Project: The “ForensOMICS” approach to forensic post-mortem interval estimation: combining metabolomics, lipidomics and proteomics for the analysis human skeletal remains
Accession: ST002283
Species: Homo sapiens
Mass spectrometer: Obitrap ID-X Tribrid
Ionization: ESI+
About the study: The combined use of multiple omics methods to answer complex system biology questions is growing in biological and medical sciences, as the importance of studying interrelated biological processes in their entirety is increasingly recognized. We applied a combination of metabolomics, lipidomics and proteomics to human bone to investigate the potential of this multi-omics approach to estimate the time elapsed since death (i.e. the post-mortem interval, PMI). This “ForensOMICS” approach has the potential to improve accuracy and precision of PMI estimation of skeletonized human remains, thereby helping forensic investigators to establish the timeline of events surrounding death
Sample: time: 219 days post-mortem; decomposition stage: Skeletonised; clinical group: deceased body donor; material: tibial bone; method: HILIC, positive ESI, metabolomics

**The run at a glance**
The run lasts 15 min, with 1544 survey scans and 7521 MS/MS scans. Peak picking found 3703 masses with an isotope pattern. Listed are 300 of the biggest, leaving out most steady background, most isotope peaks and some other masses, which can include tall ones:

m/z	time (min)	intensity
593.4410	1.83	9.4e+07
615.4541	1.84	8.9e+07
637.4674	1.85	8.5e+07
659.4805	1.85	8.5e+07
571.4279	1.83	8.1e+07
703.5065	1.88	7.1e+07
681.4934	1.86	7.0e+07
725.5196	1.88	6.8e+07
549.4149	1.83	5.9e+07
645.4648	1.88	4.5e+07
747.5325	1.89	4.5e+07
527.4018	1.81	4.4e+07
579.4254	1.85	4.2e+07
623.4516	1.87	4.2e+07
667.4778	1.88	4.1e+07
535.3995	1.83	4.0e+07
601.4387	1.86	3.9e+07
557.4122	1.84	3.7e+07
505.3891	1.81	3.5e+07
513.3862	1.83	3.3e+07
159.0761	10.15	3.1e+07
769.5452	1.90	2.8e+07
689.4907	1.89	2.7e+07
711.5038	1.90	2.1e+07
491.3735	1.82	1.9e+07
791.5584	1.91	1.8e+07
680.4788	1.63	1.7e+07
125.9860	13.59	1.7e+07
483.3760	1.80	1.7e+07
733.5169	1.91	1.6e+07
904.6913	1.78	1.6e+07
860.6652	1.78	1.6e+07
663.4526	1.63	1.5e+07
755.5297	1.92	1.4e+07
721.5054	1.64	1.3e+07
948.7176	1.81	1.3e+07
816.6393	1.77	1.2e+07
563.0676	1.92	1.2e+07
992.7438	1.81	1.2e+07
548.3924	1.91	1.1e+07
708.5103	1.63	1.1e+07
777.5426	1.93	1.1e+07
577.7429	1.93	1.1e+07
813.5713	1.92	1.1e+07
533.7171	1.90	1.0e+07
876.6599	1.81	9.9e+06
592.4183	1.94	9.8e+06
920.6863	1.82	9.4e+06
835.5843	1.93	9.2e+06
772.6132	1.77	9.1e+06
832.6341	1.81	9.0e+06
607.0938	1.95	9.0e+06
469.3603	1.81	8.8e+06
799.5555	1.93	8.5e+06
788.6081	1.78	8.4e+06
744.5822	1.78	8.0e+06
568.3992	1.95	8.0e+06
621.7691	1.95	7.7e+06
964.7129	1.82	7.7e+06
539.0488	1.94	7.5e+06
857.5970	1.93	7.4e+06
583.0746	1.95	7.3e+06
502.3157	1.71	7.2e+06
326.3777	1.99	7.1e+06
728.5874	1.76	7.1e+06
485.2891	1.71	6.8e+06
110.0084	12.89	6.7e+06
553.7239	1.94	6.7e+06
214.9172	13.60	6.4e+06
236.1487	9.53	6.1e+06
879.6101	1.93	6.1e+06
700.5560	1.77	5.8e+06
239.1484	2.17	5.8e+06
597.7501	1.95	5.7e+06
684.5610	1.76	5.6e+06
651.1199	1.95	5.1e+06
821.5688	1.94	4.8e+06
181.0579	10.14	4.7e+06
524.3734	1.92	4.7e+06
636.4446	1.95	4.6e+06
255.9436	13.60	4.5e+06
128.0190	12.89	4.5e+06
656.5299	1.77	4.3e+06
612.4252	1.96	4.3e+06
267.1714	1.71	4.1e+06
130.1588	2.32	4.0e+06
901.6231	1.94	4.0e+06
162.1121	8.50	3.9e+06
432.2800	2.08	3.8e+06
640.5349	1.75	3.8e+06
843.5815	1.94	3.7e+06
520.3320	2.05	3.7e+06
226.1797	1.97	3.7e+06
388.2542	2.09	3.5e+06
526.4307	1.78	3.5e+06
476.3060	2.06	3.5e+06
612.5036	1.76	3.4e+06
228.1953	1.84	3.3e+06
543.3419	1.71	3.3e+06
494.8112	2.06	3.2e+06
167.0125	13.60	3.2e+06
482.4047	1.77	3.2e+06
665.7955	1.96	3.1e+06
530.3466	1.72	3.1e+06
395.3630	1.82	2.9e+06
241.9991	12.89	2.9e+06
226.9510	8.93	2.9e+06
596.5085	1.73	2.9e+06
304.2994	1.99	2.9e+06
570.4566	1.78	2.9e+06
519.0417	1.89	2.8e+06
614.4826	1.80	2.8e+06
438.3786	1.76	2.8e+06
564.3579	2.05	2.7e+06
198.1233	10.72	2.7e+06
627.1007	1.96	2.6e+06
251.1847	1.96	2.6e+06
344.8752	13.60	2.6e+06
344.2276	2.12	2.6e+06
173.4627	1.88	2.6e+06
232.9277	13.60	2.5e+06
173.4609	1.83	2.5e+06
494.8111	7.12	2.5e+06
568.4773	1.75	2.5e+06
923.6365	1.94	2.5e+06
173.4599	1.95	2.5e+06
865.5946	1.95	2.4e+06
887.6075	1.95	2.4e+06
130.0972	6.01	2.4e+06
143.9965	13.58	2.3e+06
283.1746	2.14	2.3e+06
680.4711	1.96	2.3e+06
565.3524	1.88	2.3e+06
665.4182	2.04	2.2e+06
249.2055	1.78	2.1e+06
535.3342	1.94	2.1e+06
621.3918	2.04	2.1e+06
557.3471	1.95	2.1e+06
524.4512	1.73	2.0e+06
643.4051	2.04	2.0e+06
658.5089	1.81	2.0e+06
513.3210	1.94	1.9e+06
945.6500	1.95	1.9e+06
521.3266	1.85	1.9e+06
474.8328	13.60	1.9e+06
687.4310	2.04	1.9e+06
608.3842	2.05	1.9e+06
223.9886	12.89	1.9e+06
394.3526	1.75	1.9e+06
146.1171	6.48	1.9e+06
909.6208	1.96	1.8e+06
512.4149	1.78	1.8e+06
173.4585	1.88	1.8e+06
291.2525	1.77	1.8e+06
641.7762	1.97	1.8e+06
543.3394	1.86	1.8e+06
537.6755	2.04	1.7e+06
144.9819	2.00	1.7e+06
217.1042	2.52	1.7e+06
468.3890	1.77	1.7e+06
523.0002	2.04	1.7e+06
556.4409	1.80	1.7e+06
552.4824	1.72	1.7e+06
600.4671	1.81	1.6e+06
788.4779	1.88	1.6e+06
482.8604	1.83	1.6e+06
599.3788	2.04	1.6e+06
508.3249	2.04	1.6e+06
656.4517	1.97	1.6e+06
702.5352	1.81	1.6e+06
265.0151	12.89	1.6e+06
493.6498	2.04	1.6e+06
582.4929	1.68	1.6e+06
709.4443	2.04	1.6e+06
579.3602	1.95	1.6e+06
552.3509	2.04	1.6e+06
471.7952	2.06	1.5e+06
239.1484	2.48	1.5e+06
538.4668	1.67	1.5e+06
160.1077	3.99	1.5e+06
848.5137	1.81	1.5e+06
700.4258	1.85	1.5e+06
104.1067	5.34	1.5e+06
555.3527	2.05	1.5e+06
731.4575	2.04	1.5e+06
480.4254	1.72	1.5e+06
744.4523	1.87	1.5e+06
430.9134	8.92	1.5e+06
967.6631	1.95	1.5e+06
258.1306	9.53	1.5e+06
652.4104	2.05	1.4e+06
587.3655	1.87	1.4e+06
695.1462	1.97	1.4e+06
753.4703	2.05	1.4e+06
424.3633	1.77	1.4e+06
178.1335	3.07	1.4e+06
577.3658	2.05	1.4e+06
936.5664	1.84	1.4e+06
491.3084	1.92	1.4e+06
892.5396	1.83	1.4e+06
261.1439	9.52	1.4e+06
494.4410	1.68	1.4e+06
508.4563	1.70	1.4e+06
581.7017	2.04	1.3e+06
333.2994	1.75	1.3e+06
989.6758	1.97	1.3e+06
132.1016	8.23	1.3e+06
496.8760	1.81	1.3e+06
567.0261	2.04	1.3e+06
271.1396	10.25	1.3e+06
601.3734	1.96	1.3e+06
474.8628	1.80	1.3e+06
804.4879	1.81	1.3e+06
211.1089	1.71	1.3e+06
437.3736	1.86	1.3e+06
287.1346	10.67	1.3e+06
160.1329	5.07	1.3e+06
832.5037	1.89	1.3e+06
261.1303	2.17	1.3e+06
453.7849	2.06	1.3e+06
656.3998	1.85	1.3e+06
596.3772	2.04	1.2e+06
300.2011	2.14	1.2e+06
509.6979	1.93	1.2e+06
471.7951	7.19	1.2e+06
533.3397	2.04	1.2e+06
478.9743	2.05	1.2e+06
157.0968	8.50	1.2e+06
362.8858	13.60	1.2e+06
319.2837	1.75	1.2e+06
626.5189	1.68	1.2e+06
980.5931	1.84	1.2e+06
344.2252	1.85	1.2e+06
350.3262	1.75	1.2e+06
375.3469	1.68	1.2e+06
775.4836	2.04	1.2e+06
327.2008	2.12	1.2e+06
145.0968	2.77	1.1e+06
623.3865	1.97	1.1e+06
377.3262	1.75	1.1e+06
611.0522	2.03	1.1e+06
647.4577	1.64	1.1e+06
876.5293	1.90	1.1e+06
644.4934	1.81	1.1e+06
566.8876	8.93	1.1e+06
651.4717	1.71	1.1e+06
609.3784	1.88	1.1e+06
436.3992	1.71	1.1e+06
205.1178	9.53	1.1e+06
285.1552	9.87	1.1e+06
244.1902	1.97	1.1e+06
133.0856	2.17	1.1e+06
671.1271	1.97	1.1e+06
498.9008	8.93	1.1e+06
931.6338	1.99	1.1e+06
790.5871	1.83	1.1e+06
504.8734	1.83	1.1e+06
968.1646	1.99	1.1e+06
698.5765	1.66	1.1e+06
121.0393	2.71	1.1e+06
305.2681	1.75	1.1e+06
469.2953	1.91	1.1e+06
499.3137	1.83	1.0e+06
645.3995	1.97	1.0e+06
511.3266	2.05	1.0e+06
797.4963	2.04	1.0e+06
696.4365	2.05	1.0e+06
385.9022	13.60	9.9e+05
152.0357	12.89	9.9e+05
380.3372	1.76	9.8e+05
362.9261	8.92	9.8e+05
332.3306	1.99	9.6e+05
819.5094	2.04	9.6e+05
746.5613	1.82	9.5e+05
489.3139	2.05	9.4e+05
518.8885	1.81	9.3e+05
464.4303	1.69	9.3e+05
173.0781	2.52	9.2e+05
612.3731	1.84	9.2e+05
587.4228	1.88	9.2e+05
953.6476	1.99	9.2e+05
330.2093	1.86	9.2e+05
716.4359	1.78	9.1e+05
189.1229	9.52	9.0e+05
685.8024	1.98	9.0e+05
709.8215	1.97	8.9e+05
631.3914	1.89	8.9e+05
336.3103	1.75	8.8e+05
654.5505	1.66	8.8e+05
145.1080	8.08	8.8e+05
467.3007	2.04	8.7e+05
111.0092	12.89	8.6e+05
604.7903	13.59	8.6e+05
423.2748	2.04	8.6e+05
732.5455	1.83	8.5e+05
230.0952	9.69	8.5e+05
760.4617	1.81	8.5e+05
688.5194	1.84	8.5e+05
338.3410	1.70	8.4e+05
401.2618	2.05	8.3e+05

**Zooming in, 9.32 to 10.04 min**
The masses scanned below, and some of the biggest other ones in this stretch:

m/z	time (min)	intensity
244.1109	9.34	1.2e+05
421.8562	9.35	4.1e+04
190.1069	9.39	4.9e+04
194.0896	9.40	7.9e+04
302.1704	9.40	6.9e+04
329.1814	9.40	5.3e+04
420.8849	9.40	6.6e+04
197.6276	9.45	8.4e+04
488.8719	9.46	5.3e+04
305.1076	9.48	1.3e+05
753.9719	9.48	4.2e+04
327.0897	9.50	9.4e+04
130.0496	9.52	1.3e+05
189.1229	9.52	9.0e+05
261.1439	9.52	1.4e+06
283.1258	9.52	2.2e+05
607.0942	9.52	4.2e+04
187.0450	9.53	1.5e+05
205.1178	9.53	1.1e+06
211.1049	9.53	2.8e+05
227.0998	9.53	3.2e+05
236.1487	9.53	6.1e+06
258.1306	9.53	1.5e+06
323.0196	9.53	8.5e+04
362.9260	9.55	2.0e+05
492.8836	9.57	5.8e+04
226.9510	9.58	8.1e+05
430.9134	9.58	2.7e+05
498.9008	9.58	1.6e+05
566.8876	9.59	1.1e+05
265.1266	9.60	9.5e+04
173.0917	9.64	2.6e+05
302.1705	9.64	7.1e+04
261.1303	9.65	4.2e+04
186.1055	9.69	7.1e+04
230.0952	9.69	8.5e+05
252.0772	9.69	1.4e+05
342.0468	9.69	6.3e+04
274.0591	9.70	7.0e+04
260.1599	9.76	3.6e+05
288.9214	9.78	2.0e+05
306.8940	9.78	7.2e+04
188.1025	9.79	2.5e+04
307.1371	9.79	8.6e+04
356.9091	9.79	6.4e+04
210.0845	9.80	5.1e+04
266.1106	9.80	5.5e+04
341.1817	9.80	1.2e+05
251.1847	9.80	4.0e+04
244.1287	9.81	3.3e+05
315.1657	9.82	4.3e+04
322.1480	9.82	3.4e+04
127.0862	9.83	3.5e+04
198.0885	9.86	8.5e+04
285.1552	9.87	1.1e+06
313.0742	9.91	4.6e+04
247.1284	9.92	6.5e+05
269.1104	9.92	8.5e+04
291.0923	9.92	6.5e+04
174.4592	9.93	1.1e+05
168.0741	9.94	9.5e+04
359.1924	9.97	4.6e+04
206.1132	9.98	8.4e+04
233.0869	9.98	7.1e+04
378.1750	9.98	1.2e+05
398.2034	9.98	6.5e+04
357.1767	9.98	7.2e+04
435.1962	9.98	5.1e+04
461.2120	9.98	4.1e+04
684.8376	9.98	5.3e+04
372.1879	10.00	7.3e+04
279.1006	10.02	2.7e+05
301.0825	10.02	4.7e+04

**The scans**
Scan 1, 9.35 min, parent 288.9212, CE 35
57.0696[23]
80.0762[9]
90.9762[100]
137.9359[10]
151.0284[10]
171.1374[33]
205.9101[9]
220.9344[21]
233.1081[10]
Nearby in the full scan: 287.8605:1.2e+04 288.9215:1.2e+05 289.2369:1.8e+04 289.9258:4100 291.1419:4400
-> No formula scored well. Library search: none.

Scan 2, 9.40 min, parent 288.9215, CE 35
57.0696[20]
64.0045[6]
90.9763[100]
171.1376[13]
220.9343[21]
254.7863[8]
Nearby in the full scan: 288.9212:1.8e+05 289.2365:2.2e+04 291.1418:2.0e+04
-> No formula scored well. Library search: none.

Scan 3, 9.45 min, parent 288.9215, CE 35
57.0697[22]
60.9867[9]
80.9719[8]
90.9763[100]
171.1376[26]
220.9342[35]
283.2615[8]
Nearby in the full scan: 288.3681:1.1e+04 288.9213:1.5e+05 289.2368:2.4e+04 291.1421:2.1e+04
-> No formula scored well. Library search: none.

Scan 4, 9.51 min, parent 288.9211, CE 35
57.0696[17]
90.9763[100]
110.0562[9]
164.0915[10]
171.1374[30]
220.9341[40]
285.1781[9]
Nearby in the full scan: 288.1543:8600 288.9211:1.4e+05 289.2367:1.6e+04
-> No formula scored well. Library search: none.

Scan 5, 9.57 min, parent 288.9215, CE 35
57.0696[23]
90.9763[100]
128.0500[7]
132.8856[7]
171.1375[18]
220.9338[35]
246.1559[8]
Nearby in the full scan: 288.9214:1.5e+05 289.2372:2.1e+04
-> No formula scored well. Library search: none.

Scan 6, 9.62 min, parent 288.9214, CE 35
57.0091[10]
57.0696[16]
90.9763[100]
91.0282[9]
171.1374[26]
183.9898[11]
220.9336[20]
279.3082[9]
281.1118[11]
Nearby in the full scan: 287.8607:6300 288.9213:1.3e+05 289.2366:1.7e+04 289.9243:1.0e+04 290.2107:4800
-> No formula scored well. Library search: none.

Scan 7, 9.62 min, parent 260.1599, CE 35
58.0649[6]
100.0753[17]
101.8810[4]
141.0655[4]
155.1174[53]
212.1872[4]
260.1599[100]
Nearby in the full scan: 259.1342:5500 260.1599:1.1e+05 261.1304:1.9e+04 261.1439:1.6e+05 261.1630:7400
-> Ion C11H22N3O4+, likely [M+H]+ of C11H21N3O4; structure open. Class: Carboxylic acids and derivatives.
Peaks:
- 58.0649 = C3H8N+
- 100.0753 = C5H10NO+
- 141.0655 = C6H9N2O2+
- 155.1174 = C8H15N2O+
- 260.1599 = precursor

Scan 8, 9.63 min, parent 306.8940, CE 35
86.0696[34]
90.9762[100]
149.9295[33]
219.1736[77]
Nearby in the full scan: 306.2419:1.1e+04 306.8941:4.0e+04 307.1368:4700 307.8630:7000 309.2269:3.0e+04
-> Reads as inorganic or metal-containing ion. A better scan would help confirm this.

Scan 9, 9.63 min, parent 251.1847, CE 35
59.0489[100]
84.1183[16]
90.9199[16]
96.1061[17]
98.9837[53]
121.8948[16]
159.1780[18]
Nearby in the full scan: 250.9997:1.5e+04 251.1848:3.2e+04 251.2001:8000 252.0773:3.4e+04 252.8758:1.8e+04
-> Ion formula C12H27O5+; adduct and structure open. A better scan would help confirm this. Some main peaks are unassigned, so the spectrum may be mixed.

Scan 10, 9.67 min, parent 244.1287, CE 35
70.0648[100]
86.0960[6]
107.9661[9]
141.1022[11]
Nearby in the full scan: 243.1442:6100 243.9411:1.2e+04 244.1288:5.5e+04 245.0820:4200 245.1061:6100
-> Ion C10H18N3O4+, likely [M+H]+ of C10H17N3O4; structure open.
Possible structures for C10H17N3O4 [M+H]+ (probability):
- Pro-Ala-Gly, CC(NC(=O)C1CCCN1)C(=O)NCC(=O)O: 13%
- something else: 87%
Peaks:
- 70.0648 = C4H8N+
- 86.0960 = C5H12N+
- 141.1022 = C7H13N2O+

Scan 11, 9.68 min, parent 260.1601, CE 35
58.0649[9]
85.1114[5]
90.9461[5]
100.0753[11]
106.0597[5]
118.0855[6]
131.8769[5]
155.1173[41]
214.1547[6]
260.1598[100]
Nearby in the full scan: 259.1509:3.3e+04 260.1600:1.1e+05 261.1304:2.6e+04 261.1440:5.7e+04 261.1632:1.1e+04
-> Ion formula C11H22N3O4+; adduct and structure open. Class: Carboxylic acids and derivatives.
Peaks:
- 58.0649 = C3H8N+
- 100.0753 = C5H10NO+
- 118.0855 = C5H12NO2+
- 155.1173 = C8H15N2O+
- 214.1547 = C10H20N3O2+
- 260.1598 = precursor

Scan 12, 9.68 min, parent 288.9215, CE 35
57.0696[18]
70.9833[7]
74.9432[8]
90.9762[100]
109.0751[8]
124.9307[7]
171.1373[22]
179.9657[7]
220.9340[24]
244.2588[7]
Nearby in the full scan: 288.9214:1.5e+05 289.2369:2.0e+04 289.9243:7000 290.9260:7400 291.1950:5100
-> No formula scored well. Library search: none.

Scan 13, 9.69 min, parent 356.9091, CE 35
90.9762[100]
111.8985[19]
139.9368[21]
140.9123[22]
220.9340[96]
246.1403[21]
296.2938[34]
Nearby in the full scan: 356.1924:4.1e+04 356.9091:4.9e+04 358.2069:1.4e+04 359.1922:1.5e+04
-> Reads as inorganic or metal-containing ion.

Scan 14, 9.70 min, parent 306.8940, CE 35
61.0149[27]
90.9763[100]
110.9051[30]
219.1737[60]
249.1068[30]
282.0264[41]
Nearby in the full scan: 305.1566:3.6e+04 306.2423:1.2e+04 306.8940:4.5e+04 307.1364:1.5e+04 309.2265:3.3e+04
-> Reads as inorganic or metal-containing ion. A better scan would help confirm this.

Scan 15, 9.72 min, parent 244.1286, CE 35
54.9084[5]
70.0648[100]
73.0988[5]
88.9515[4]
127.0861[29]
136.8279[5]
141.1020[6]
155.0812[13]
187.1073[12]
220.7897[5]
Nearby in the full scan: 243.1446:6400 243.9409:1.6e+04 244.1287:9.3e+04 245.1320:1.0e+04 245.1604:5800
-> Ion C10H18N3O4+, likely [M+H]+ of C10H17N3O4; structure open.
Possible structures for C10H17N3O4 [M+H]+ (probability):
- Gly-Pro-Ala, CC(NC(=O)C1CCCN1C(=O)CN)C(=O)O: 21%
- Pro-Ala-Gly, CC(NC(=O)C1CCCN1)C(=O)NCC(=O)O: 5%
- something else: 74%
Peaks:
- 70.0648 = C4H8N+
- 127.0861 = C6H11N2O+
- 141.1020 = C7H13N2O+
- 155.0812 = C7H11N2O2+
- 187.1073 = C8H15N2O3+

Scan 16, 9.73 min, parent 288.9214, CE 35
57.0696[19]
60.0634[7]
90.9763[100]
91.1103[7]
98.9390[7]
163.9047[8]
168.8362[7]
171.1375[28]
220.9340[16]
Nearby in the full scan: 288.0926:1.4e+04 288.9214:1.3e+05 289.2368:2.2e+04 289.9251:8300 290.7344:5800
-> No formula scored well. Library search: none.

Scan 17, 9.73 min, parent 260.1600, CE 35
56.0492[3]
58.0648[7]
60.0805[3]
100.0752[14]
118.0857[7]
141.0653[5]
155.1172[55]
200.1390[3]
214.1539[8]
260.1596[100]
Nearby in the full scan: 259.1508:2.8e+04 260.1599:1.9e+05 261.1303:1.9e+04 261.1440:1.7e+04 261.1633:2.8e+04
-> Ion formula C11H22N3O4+; adduct and structure open. Class: Carboxylic acids and derivatives.
Peaks:
- 56.0492 = C3H6N+
- 58.0648 = C3H8N+
- 60.0805 = C3H10N+
- 100.0752 = C5H10NO+
- 118.0857 = C5H12NO2+
- 141.0653 = C6H9N2O2+
- 155.1172 = C8H15N2O+
- 200.1390 = C9H18N3O2+
- 214.1539 = C10H20N3O2+
- 260.1596 = precursor

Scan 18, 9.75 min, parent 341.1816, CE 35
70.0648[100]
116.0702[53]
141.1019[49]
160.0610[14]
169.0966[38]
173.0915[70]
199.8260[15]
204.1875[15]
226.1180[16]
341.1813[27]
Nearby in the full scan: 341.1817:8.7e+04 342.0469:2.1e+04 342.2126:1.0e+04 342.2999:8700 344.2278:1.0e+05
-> Ion C15H25N4O5+, likely [M+H]+ of C15H24N4O5; structure open. Class: Polypeptides.
Possible structures for C15H24N4O5 [M+H]+ (probability):
- CC(NC(=O)C1CCCN1)C(=O)NCC(=O)N1CCCC1C(=O)O (in silico): 23%
- something else: 77%
Peaks:
- 70.0648 = C4H8N+
- 116.0702 = C5H10NO2+
- 141.1019 = C7H13N2O+
- 169.0966 = C8H13N2O2+
- 173.0915 = C7H13N2O3+
- 226.1180 = C10H16N3O3+
- 341.1813 = precursor

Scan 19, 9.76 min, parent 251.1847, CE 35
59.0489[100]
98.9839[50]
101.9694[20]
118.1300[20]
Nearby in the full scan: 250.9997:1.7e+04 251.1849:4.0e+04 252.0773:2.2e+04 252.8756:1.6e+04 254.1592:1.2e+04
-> Best ion formula, uncertain: C12H27O5+.
Possible structures for C12H26O5 [M+H]+ (probability):
- Tetrapropylene glycol, CC(O)COC(C)COC(C)COC(C)CO: 40%
- something else: 60%
Peaks:
- 59.0489 = C3H7O+

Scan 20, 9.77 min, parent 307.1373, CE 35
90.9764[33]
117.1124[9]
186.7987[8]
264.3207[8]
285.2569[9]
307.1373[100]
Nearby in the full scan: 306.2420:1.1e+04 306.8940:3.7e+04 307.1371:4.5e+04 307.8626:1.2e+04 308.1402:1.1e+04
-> Best ion formula, uncertain: C12H20N4NaO4+. A better scan would help confirm this.

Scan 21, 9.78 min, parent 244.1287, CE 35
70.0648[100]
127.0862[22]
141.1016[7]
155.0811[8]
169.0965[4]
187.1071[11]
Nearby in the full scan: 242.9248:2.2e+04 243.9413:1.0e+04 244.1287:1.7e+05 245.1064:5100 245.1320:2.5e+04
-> Ion C10H18N3O4+, likely [M+H]+ of C10H17N3O4; structure open.
Possible structures for C10H17N3O4 [M+H]+ (probability):
- Gly-Pro-Ala, CC(NC(=O)C1CCCN1C(=O)CN)C(=O)O: 21%
- Pro-Ala-Gly, CC(NC(=O)C1CCCN1)C(=O)NCC(=O)O: 5%
- something else: 74%
Peaks:
- 70.0648 = C4H8N+
- 127.0862 = C6H11N2O+
- 141.1016 = C7H13N2O+
- 155.0811 = C7H11N2O2+
- 169.0965 = C8H13N2O2+
- 187.1071 = C8H15N2O3+

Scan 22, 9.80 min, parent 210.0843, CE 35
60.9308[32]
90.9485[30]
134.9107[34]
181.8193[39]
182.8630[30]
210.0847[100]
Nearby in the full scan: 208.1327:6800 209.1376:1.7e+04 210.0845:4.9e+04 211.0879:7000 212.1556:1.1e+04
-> Ion formula C7H13N3NaO3+; adduct and structure open. Another ion of the same compound would help confirm this. Some main peaks are unassigned, so the spectrum may be mixed.

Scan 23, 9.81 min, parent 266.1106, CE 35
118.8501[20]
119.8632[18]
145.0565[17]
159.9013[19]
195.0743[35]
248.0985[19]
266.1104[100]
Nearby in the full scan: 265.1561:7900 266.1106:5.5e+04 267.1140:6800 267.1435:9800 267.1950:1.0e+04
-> Appears at about the same time as scan 10, and the two masses fit one molecule, C10H17N3O4, as [M+H]+ there and [M+Na]+ here. That would make the ion C10H17N3NaO4+.

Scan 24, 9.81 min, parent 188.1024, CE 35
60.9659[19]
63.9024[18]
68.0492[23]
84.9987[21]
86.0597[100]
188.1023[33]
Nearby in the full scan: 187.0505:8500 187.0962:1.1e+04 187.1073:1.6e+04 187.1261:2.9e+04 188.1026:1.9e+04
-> Ion C7H14N3O3+, likely [M+H]+ of C7H13N3O3; structure open. Class: Carboxylic acids and derivatives.
Possible structures for C7H13N3O3 [M+H]+ (probability):
- 5-(3-methylguanidino)-2-oxopentanoate, CNC(=N)NCCCC(=O)C(=O)O: 7%
- NC1CC(O)CNC(=O)CNC1=O (in silico): 4%
- something else: 89%
Peaks:
- 68.0492 = C4H6N+
- 86.0597 = C4H8NO+
- 188.1023 = precursor

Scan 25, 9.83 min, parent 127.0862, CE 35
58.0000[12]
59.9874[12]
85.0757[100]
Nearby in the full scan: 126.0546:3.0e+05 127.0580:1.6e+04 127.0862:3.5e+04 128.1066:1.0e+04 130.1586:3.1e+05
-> Ion C6H11N2O+, likely [M+H]+ of C6H10N2O; structure open.
Peaks:
- 85.0757 = C4H9N2+

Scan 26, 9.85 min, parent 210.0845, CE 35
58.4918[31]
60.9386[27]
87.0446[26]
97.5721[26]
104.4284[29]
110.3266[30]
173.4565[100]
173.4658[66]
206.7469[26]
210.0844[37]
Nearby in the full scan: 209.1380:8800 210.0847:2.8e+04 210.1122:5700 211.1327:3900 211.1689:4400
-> Appears at about the same time as scan 24, and the two masses fit one molecule, C7H13N3O3, as [M+H]+ there and [M+Na]+ here. The ion is then C7H13N3NaO3+.

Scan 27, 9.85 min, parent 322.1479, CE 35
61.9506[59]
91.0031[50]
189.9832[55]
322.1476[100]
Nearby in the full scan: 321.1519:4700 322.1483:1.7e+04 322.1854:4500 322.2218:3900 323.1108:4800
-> Best ion formula, uncertain: C12H21N5NaO4+. A better scan would help confirm this.

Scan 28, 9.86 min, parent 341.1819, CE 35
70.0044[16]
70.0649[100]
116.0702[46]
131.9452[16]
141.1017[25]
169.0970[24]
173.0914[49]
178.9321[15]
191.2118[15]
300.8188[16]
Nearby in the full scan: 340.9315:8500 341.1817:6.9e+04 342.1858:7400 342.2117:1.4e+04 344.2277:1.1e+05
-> Ion C15H25N4O5+, likely [M+H]+ of C15H24N4O5; structure open. Class: Polypeptides.
Possible structures for C15H24N4O5 [M+H]+ (probability):
- CC(NC(=O)C1CCCN1)C(=O)NCC(=O)N1CCCC1C(=O)O (in silico): 23%
- something else: 77%
Peaks:
- 70.0649 = C4H8N+
- 116.0702 = C5H10NO2+
- 141.1017 = C7H13N2O+
- 169.0970 = C8H13N2O2+
- 173.0914 = C7H13N2O3+

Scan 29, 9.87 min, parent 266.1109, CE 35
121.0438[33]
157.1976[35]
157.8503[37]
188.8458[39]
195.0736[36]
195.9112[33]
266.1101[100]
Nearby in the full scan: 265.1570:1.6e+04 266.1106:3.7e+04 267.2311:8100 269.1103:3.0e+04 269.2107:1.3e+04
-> Elutes with scan 10, and the two masses fit one molecule, C10H17N3O4, as [M+H]+ there and [M+Na]+ here. The ion is then C10H17N3NaO4+.

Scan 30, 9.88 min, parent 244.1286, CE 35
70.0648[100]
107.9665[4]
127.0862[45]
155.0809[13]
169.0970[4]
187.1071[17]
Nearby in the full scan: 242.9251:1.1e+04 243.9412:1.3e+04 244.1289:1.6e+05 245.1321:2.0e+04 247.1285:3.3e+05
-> Ion formula C10H18N3O4+; adduct and structure open.
Peaks:
- 70.0648 = C4H8N+
- 127.0862 = C6H11N2O+
- 155.0809 = C7H11N2O2+
- 169.0970 = C8H13N2O2+
- 187.1071 = C8H15N2O3+

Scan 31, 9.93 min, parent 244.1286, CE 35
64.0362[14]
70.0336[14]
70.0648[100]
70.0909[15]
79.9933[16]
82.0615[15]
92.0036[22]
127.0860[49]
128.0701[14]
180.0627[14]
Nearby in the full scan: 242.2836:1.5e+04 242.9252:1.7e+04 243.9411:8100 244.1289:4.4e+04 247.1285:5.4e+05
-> Best ion formula, uncertain: C10H18N3O4+.
Possible structures for C10H17N3O4 [M+H]+ (probability):
- Gly-Pro-Ala, CC(NC(=O)C1CCCN1C(=O)CN)C(=O)O: 42%
- Pro-Gly-Ala, CC(NC(=O)CNC(=O)C1CCCN1)C(=O)O: 3%
- something else: 55%
Peaks:
- 70.0648 = C4H8N+
- 127.0860 = C6H11N2O+
- 128.0701 = C6H10NO2+

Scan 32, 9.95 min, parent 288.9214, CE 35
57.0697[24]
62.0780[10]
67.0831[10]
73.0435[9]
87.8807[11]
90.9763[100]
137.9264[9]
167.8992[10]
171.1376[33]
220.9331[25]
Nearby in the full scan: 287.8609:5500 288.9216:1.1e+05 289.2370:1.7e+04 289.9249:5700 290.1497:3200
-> No formula scored well. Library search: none.

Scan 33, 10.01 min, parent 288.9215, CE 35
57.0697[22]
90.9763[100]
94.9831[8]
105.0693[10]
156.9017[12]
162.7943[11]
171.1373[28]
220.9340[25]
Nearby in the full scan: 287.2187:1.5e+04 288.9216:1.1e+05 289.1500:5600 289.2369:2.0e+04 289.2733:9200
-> No formula scored well. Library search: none.

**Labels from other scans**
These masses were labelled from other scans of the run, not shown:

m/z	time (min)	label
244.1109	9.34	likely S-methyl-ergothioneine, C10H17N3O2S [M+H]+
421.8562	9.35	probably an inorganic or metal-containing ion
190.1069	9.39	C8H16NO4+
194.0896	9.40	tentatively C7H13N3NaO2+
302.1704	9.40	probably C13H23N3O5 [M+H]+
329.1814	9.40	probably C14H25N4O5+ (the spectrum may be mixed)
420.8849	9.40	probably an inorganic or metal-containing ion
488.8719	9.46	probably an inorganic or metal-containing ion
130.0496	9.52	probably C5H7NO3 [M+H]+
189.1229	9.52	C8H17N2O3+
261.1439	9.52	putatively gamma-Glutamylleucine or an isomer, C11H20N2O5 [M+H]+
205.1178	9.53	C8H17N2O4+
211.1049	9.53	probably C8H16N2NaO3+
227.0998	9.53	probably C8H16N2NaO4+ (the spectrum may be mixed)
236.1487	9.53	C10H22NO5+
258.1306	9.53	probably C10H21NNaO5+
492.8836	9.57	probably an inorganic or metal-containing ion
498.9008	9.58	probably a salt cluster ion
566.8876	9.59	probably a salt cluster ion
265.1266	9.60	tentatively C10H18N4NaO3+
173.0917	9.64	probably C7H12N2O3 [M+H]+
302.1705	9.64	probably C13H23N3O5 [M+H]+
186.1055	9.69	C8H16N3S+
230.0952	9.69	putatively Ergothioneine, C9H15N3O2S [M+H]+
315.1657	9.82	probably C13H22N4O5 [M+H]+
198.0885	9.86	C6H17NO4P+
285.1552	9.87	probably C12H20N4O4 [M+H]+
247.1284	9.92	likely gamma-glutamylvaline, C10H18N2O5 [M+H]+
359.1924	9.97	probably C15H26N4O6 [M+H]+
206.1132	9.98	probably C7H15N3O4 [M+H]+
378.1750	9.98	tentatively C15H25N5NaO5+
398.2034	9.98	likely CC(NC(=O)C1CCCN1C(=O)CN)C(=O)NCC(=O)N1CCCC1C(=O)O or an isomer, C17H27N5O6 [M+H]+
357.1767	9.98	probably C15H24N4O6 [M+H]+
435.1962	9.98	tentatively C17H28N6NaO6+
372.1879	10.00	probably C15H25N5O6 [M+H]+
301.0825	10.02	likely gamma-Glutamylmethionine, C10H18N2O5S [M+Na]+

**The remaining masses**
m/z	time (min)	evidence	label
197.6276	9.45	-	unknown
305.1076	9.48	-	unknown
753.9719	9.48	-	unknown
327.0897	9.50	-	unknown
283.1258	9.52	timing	probably [M+Na]+ of the molecule that gives 261.1439 (putatively gamma-Glutamylleucine or an isomer)
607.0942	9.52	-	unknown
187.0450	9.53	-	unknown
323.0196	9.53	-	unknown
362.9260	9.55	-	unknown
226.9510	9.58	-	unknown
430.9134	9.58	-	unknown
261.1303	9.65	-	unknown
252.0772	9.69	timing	probably [M+Na]+ of the molecule that gives 230.0952 (putatively Ergothioneine)
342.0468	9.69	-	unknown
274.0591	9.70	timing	probably [M+2Na-H]+ of the molecule that gives 230.0952 (putatively Ergothioneine)
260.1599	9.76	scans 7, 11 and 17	probably C11H21N3O4 [M+H]+
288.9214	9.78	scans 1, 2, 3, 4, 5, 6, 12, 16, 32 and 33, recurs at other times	unknown (perhaps background, or a peak's tail)
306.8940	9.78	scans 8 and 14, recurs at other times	probably an inorganic or metal-containing ion (perhaps background, or a peak's tail)
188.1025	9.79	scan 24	probably C7H13N3O3 [M+H]+
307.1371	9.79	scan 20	tentatively C12H20N4NaO4+
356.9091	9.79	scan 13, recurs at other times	probably an inorganic or metal-containing ion (perhaps background, or a peak's tail)
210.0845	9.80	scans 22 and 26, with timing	probably [M+Na]+ of the molecule that gives 188.1025 (C7H13N3O3)
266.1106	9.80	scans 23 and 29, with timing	probably [M+Na]+ of the molecule that gives 244.1287 (C10H17N3O4)
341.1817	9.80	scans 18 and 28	probably C15H24N4O5 [M+H]+
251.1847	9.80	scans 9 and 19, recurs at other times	probably C12H27O5+ (the spectrum may be mixed) (perhaps background, or a peak's tail)
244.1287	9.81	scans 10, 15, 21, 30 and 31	probably C10H17N3O4 [M+H]+
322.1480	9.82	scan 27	tentatively C12H21N5NaO4+
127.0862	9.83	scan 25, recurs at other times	probably C6H10N2O [M+H]+ (perhaps background, or a peak's tail)
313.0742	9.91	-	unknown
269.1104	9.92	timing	probably [M+Na]+ of the molecule that gives 247.1284 (likely gamma-glutamylvaline)
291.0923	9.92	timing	probably [M+2Na-H]+ of the molecule that gives 247.1284 (likely gamma-glutamylvaline)
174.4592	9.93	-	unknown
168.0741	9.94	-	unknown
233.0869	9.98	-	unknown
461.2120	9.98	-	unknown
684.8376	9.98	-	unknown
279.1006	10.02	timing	probably [M+H]+ of the molecule that gives 301.0825 (likely gamma-Glutamylmethionine)

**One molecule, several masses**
- At 9.52 min, 2 masses probably come from one molecule, putatively gamma-Glutamylleucine or an isomer (C11H20N2O5): 261.1439 [M+H]+ and 283.1258 [M+Na]+.
- At 9.69 min, 3 masses probably come from one molecule, putatively Ergothioneine (C9H15N3O2S): 230.0952 [M+H]+, 252.0772 [M+Na]+ and 274.0591 [M+2Na-H]+.
- At 9.79 min, 2 masses probably come from one molecule, C7H13N3O3: 188.1025 [M+H]+ and 210.0845 [M+Na]+.
- At 9.81 min, 2 masses probably come from one molecule, C10H17N3O4: 244.1287 [M+H]+ and 266.1106 [M+Na]+.
- At 9.92 min, 3 masses probably come from one molecule, likely gamma-glutamylvaline (C10H18N2O5): 247.1284 [M+H]+, 269.1104 [M+Na]+ and 291.0923 [M+2Na-H]+.
- At 10.02 min, 2 masses probably come from one molecule, likely gamma-Glutamylmethionine (C10H18N2O5S): 301.0825 [M+Na]+ and 279.1006 [M+H]+.